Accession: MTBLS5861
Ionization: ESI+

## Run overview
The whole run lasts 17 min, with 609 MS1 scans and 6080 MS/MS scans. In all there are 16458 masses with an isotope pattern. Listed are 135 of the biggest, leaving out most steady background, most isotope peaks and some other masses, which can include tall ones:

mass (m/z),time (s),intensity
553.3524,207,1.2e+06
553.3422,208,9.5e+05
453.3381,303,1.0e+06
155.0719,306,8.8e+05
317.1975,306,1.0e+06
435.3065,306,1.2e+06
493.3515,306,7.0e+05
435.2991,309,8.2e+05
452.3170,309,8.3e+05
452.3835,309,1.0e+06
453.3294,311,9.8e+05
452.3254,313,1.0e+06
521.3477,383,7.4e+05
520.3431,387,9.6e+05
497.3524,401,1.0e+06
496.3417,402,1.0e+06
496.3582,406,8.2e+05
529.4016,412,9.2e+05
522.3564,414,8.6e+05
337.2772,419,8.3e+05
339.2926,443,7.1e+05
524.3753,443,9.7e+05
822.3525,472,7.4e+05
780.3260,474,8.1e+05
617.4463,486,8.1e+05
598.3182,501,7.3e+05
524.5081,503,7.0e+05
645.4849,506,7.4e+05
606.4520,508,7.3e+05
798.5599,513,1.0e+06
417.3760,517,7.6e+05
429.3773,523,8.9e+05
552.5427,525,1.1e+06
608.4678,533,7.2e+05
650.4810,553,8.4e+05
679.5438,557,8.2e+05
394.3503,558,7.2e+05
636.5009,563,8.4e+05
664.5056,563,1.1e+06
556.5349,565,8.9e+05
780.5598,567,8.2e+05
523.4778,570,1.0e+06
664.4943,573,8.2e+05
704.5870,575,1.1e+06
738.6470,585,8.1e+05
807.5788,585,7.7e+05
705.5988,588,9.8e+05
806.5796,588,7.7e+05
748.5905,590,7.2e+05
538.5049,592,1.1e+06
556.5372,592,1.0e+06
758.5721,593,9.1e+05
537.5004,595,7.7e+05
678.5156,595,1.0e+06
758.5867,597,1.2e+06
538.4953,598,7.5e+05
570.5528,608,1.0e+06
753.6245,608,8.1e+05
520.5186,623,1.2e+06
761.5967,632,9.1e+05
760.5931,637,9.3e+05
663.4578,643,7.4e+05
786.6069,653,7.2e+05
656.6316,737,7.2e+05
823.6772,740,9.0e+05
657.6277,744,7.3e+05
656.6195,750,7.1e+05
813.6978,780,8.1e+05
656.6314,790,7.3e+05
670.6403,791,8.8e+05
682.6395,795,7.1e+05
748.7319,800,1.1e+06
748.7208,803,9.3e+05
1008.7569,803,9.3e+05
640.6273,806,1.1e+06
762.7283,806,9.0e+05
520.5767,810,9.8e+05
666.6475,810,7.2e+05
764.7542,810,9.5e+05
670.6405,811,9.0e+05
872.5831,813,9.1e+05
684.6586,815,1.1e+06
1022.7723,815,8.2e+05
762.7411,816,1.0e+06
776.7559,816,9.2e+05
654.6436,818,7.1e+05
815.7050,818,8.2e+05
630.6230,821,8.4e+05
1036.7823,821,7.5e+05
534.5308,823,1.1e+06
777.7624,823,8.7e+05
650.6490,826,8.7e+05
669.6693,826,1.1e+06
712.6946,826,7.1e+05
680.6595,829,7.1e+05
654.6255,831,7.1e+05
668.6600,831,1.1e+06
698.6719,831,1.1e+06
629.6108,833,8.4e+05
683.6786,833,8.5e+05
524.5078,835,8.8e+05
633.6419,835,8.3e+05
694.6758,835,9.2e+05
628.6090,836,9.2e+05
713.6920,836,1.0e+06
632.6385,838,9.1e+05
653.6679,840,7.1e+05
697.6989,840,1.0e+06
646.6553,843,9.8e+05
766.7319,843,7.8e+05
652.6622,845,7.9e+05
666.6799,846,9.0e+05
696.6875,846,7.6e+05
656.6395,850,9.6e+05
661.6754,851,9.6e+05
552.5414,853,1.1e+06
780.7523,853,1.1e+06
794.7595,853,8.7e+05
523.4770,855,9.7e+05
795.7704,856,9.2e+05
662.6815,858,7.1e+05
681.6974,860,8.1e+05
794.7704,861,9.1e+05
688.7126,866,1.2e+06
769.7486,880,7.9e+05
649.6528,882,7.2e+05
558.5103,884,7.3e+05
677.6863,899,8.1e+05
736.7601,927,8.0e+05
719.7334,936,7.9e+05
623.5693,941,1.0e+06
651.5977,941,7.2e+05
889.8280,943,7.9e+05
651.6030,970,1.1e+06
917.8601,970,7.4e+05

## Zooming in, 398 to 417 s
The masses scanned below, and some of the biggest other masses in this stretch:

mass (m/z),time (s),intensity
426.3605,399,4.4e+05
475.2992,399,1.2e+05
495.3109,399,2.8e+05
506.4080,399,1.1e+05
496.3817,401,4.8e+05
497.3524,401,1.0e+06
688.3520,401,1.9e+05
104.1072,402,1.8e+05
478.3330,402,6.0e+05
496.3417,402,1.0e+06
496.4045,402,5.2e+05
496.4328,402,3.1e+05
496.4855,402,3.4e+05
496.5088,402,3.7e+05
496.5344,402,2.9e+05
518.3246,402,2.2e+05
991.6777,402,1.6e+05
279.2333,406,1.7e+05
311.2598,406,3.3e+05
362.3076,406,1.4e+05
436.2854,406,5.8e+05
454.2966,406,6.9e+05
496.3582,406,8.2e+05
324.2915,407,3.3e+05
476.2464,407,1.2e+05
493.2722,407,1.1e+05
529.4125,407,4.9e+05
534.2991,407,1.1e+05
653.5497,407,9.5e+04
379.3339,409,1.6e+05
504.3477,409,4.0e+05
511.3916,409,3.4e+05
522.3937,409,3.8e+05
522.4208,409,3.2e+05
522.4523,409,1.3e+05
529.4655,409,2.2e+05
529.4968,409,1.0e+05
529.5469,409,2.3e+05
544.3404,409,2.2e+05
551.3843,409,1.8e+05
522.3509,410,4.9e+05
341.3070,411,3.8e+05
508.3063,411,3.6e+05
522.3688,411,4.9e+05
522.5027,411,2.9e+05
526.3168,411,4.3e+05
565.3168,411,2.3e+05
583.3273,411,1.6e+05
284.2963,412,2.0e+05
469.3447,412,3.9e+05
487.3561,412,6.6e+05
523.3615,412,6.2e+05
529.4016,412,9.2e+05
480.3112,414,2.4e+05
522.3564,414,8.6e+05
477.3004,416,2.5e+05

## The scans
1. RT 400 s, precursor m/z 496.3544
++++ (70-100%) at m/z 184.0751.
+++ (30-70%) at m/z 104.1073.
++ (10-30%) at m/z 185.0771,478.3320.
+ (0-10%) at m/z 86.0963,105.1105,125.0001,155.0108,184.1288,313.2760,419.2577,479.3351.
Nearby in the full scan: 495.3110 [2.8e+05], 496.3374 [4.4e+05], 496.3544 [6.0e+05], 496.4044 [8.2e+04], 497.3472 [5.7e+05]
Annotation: Small ions: 104.1073 C5H14NO+, 86.0963 C5H12N+. The spectrum may be mixed.

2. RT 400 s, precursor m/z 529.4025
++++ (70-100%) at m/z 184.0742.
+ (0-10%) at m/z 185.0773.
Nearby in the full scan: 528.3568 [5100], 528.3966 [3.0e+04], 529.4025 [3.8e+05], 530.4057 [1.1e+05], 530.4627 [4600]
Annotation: Formula candidates: C25H58N2O7P+ 0.31.

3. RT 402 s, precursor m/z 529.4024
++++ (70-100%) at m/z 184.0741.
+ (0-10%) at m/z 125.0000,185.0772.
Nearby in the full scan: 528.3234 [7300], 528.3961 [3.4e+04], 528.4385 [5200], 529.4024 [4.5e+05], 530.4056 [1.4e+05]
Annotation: Formula candidates: C25H58N2O7P+ 0.14.

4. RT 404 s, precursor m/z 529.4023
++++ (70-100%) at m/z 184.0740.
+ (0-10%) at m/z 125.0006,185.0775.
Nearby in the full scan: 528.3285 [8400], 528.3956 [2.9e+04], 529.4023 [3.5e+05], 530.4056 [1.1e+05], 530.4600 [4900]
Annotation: Formula candidates: C25H58N2O7P+ 0.12.

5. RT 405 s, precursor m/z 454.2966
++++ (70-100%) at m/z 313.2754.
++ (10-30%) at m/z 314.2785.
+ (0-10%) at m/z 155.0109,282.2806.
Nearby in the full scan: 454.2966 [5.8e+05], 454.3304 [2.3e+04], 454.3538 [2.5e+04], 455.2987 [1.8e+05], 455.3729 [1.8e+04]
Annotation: lysophosphatidylethanolamine; LPE 16:0; C21H44NO7P; [M+H]+. Branching and the place of the chain on the backbone are not determined.
Assigned peaks: 155.0109 C3H8O5P+; 282.2806 C18H36NO+ (loss of C3H9O6P); 313.2754 C19H37O3+ (loss of C2H8NO4P)

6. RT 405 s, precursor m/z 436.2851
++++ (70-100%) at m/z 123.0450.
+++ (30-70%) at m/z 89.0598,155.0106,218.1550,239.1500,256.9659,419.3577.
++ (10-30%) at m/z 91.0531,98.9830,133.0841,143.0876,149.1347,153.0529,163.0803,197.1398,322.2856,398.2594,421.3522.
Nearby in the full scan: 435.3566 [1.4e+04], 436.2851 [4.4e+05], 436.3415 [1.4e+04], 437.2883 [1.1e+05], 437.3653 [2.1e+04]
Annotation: The ion is C21H43NO6P+. Another ion of the same compound would help confirm this.

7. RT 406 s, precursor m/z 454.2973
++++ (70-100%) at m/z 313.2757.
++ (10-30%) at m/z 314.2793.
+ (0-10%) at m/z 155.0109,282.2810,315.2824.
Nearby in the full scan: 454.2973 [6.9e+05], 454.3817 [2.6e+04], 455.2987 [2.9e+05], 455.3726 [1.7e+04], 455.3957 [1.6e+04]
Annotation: Fragments are those of a lysophosphatidylethanolamine. Mass fits LPE 16:0, C21H44NO7P, as [M+H]+.
Assigned peaks: 155.0109 C3H8O5P+; 282.2810 C18H36NO+ (loss of C3H9O6P); 313.2757 C19H37O3+ (loss of C2H8NO4P)

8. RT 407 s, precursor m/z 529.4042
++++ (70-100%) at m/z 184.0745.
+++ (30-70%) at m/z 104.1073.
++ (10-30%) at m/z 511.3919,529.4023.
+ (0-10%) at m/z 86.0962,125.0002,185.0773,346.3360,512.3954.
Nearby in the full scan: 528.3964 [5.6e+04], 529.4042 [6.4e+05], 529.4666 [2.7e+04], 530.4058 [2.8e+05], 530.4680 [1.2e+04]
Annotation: Formula candidates: C25H58N2O7P+ 0.08. Mass differences fit H2O to 511.3919. Small ions: 104.1073 C5H14NO+.

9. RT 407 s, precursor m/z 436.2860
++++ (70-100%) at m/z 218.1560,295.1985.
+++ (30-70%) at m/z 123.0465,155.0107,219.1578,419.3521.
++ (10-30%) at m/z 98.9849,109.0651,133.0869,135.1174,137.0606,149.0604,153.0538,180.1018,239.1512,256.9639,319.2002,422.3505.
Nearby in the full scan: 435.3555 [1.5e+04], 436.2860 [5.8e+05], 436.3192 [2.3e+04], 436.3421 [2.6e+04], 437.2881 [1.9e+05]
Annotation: The ion is C21H43NO6P+. Another ion of the same compound would help confirm this.

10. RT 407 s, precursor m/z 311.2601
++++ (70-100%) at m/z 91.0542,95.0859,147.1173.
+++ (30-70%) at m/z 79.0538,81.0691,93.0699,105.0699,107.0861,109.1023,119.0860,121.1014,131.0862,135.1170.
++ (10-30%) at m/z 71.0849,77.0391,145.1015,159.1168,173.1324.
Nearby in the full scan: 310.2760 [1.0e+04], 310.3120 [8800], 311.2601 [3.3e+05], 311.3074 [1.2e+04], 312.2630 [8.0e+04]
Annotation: The ion is C19H35O3+.
Assigned peaks: 71.0849 C5H11+; 77.0391 C6H5+; 79.0538 C6H7+; 81.0691 C6H9+; 91.0542 C7H7+; 93.0699 C7H9+; 95.0859 C7H11+; 105.0699 C8H9+; 107.0861 C8H11+; 109.1023 C8H13+; 119.0860 C9H11+; 121.1014 C9H13+ (loss of C10H22O3); 131.0862 C10H11+; 135.1170 C10H15+ (loss of C9H20O3); 145.1015 C11H13+; 147.1173 C11H15+; 159.1168 C12H15+

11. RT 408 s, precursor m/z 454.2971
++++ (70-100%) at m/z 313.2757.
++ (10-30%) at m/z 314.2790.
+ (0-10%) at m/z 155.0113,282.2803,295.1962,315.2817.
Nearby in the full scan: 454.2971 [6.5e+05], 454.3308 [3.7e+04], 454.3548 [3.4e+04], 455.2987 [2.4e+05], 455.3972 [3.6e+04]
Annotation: Fragments are those of a lysophosphatidylethanolamine. Mass fits LPE 16:0, C21H44NO7P, as [M+H]+. The spectrum gives chain length, not branching or attachment site.
Assigned peaks: 155.0113 C3H8O5P+; 282.2803 C18H36NO+ (loss of C3H9O6P); 313.2757 C19H37O3+ (loss of C2H8NO4P)

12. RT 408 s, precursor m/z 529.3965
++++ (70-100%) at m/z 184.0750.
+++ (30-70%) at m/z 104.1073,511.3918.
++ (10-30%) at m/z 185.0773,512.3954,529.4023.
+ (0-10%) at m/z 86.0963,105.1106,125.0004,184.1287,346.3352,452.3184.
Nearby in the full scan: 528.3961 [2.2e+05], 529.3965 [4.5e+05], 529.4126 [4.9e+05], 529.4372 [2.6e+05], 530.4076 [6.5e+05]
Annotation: Small ions: 104.1073 C5H14NO+, 86.0963 C5H12N+. The spectrum may be mixed.

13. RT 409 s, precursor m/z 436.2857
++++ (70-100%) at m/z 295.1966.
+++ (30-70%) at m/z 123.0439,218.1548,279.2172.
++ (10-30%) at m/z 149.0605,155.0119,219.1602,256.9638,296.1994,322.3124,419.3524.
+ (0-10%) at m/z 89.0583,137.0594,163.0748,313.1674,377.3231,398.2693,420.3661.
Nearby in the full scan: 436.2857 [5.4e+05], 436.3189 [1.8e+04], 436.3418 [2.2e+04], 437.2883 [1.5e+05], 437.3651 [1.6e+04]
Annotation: The ion is C21H43NO6P+. Another ion of the same compound would help confirm this.

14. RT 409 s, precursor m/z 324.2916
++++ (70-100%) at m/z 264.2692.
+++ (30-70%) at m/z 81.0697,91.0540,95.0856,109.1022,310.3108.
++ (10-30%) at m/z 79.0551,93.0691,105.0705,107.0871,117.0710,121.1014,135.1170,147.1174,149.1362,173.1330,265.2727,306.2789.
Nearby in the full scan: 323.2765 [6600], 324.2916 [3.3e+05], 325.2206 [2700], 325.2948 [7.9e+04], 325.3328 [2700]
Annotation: The ion is C20H38NO2+.
Assigned peaks: 79.0551 C6H7+; 81.0697 C6H9+; 91.0540 C7H7+; 95.0856 C7H11+; 105.0705 C8H9+; 109.1022 C8H13+; 117.0710 C9H9+; 121.1014 C9H13+; 135.1170 C10H15+ (loss of C10H23NO2); 147.1174 C11H15+; 173.1330 C13H17+; 264.2692 C18H34N+ (loss of C2H4O2); 306.2789 C20H36NO+ (loss of H2O)

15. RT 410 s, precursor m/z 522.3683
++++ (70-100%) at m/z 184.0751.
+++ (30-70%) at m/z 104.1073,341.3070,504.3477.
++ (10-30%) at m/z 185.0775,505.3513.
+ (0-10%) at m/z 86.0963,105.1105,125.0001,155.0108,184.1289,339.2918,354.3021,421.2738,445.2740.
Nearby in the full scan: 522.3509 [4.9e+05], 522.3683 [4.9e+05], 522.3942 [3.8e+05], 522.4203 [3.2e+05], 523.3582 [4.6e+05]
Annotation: Small ions: 104.1073 C5H14NO+, 86.0963 C5H12N+. The spectrum may be mixed.

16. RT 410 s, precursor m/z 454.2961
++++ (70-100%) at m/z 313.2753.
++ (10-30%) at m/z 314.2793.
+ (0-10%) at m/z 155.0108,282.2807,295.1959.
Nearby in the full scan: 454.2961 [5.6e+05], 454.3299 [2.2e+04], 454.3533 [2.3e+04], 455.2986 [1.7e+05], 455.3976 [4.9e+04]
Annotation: LPE 16:0, C21H44NO7P, [M+H]+; lysophosphatidylethanolamine by its class-specific fragments.
Assigned peaks: 155.0108 C3H8O5P+; 282.2807 C18H36NO+ (loss of C3H9O6P); 313.2753 C19H37O3+ (loss of C2H8NO4P)

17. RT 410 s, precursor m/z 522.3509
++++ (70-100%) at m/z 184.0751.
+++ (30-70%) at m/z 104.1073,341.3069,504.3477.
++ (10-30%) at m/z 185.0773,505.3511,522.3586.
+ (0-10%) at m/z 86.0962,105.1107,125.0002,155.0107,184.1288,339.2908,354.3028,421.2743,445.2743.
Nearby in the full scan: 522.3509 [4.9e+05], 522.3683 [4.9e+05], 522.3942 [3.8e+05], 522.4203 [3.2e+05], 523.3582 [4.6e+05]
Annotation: Small ions: 104.1073 C5H14NO+, 86.0962 C5H12N+. The spectrum may be mixed.

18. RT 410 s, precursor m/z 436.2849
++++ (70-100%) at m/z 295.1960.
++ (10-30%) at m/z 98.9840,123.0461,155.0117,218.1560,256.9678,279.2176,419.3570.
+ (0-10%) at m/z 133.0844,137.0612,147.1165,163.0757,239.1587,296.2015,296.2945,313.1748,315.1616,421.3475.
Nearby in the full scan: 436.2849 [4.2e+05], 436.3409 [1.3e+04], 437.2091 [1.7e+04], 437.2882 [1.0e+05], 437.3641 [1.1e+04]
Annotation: The ion is C21H43NO6P+. Another ion of the same compound would help confirm this.

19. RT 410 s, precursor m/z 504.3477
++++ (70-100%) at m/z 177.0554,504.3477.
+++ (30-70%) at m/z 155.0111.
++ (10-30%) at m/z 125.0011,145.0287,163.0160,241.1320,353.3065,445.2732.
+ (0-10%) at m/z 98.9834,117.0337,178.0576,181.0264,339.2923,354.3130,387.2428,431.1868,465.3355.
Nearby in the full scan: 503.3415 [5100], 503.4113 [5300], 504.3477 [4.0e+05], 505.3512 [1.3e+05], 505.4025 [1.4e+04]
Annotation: Likely the lipid LPC 18:1 (C26H52NO7P, [M+H-H2O]+). Another ion of the same compound would help confirm this.
Assigned peaks: 117.0337 C8H5O+; 125.0011 C2H6O4P+; 145.0287 C9H5O2+; 155.0111 C3H8O5P+; 163.0160 C5H8O4P+; 177.0554 C10H9O3+; 181.0264 C5H10O5P+; 339.2923 C21H39O3+ (loss of C5H12NO3P); 353.3065 C22H41O3+ (loss of C4H10NO3P); 445.2732 C23H42O6P+ (loss of C3H9N); 465.3355 C24H50O6P+ (loss of C2HN); 504.3477 C26H51NO6P+ precursor

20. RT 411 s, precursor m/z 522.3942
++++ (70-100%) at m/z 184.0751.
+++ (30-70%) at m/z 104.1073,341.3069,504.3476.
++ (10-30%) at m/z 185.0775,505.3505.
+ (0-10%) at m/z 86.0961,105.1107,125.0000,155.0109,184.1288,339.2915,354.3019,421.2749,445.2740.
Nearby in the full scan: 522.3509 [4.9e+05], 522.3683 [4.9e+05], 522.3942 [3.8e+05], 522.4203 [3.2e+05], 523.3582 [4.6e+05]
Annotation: Tentatively the lipid LPC O-19:1 (C27H56NO6P, [M+H]+). The spectrum may be mixed.
Assigned peaks: 86.0961 C5H12N+; 104.1073 C5H14NO+; 125.0000 C2H6O4P+; 155.0109 C3H8O5P+; 339.2915 C21H39O3+; 341.3069 C21H41O3+ (loss of C6H16NO3P)

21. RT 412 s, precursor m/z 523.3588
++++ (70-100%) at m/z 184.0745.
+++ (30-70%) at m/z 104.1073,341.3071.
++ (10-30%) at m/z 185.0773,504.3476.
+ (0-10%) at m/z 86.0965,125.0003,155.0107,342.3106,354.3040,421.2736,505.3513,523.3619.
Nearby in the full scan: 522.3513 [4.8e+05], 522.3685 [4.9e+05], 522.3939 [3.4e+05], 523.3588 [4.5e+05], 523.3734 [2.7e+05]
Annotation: Ion formula probably C26H53NO7P+. The selected precursor is its M+1 isotope peak. The spectrum may be mixed.

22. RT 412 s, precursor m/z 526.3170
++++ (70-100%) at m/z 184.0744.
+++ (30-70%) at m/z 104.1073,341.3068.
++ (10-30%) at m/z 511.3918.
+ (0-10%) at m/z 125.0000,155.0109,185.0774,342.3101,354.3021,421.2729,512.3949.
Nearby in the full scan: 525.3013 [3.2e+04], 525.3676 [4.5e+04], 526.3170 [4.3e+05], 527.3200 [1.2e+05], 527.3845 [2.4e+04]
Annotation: Tentatively the lipid LPS 18:0 (C24H48NO9P, [M+H]+).
Assigned peaks: 104.1073 C5H14NO+; 155.0109 C3H8O5P+; 184.0744 C5H15NO4P+; 341.3068 C21H41O3+ (loss of C3H8NO6P)

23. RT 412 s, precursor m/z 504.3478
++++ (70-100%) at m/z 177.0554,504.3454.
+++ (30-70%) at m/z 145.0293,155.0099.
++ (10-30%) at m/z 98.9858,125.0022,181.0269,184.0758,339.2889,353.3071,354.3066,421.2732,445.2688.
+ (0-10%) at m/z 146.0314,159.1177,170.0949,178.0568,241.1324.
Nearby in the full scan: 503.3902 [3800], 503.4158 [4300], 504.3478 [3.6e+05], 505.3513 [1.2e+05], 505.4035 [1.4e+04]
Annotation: Likely the lipid LPC 18:1 (C26H52NO7P, [M+H-H2O]+). Another ion of the same compound would help confirm this.
Assigned peaks: 145.0293 C9H5O2+; 155.0099 C3H8O5P+; 159.1177 C12H15+; 170.0949 C5H17NO3P+; 177.0554 C10H9O3+; 181.0269 C5H10O5P+; 184.0758 C12H10NO+; 339.2889 C21H39O3+ (loss of C5H12NO3P); 353.3071 C22H41O3+ (loss of C4H10NO3P); 421.2732 C21H42O6P+ (loss of C5H9N); 504.3454 C26H51NO6P+ precursor

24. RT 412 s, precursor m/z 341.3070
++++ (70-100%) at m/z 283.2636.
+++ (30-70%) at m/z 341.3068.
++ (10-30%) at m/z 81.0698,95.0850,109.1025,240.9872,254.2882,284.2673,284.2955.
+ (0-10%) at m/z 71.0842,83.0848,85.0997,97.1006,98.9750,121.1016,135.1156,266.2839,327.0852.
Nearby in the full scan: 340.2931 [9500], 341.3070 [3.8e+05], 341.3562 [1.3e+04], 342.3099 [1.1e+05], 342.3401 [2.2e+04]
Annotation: Elutes with scan 22, whose fragments include this mass, so it may be a piece broken off in the ion source. From this scan alone: Ion formula probably C21H41O3+. This scan alone may not settle the call.
Assigned peaks: 81.0698 C6H9+; 83.0848 C6H11+; 95.0850 C7H11+; 97.1006 C7H13+; 109.1025 C8H13+; 121.1016 C9H13+; 283.2636 C18H35O2+ (loss of C3H6O); 341.3068 C21H41O3+ precursor

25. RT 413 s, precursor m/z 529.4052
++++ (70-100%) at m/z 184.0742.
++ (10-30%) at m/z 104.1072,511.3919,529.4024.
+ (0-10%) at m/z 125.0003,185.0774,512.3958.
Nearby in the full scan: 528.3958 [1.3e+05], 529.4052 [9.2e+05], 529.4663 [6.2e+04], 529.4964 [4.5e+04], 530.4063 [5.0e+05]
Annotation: Formula candidates: C32H53N2O4+ 0.44. Mass differences fit H2O to 511.3919. Small ions: 104.1072 C5H14NO+.

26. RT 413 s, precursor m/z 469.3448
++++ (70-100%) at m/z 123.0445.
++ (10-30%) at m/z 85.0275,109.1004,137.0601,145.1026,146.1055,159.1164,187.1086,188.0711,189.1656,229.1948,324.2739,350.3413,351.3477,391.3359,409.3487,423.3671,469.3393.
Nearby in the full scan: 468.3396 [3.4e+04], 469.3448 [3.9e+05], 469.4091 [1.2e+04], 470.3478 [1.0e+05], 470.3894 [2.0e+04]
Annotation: Formula candidates: C29H45N2O3+ 0.37. Small ions: 145.1026 C11H13+.

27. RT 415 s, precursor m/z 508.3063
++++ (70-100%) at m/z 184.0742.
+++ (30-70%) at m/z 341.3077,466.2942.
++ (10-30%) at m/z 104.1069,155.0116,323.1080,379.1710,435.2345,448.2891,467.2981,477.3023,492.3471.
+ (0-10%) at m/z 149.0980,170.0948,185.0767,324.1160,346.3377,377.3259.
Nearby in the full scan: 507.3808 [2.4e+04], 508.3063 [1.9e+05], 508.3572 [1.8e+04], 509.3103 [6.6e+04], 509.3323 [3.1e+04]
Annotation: Tentatively the lipid PC 16:1 (C24H46NO8P, [M+H]+).
Assigned peaks: 104.1069 C5H14NO+; 155.0116 C3H8O5P+; 170.0948 C5H17NO3P+; 184.0742 C5H15NO4P+; 341.3077 C21H41O3+ (loss of C3H6NO5P); 377.3259 C21H45O5+ (loss of C3H2NO3P); 466.2942 C22H45NO7P+ (loss of C2H2O)

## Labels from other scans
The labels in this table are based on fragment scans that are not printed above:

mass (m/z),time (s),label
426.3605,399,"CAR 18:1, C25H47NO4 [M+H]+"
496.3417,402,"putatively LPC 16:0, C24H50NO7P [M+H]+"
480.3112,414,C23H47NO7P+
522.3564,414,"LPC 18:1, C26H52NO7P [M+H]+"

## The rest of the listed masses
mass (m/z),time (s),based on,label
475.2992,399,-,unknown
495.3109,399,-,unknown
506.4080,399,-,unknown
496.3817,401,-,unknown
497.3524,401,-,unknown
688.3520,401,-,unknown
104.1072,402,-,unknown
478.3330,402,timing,probably [M+H-H2O]+ of the molecule that gives 496.3417 (putatively LPC 16:0)
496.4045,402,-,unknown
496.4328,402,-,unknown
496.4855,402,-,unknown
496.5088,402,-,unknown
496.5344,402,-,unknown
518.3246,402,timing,probably [M+Na]+ of the molecule that gives 496.3417 (putatively LPC 16:0)
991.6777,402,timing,probably [2M+H]+ of the molecule that gives 496.3417 (putatively LPC 16:0)
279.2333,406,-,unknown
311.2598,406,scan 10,C19H35O3+
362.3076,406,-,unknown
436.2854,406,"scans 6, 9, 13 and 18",probably C21H43NO6P+
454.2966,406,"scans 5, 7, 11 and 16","LPE 16:0, C21H44NO7P [M+H]+"
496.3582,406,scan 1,unknown
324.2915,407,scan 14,C20H38NO2+
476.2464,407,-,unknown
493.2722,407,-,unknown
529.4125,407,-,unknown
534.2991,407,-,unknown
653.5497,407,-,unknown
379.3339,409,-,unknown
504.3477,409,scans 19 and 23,"likely LPC 18:1, C26H52NO7P [M+H-H2O]+"
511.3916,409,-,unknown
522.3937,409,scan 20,"tentatively LPC O-19:1, C27H56NO6P [M+H]+ (the spectrum may be mixed)"
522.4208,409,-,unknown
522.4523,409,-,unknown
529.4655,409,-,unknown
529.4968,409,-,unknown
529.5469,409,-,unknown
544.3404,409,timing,probably [M+Na]+ of the molecule that gives 504.3477 (likely LPC 18:1)
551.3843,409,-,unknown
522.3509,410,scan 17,unknown
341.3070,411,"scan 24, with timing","C21H41O3+, probably an in-source fragment of the molecule that gives 526.3168 (tentatively LPS 18:0)"
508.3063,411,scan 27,"tentatively PC 16:1, C24H46NO8P [M+H]+"
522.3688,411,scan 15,unknown
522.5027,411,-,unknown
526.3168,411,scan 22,"tentatively LPS 18:0, C24H48NO9P [M+H]+"
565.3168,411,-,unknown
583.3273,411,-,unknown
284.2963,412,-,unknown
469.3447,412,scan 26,unknown
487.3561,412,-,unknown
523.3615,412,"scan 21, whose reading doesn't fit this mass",unknown
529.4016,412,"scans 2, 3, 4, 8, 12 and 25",unknown
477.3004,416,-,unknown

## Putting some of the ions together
- At 402 s, 4 masses probably come from one molecule, putatively LPC 16:0 (C24H50NO7P): 496.3417 [M+H]+, 518.3246 [M+Na]+, 478.3330 [M+H-H2O]+ and 991.6777 [2M+H]+.
- At 409 s, 2 masses probably come from one molecule, likely LPC 18:1 (C26H52NO7P): 504.3477 [M+H-H2O]+ and 544.3404 [M+Na]+.
- At 411 s, 2 masses probably come from one molecule, tentatively LPS 18:0 (C24H48NO9P): 526.3168 [M+H]+ and 341.3070 fragment.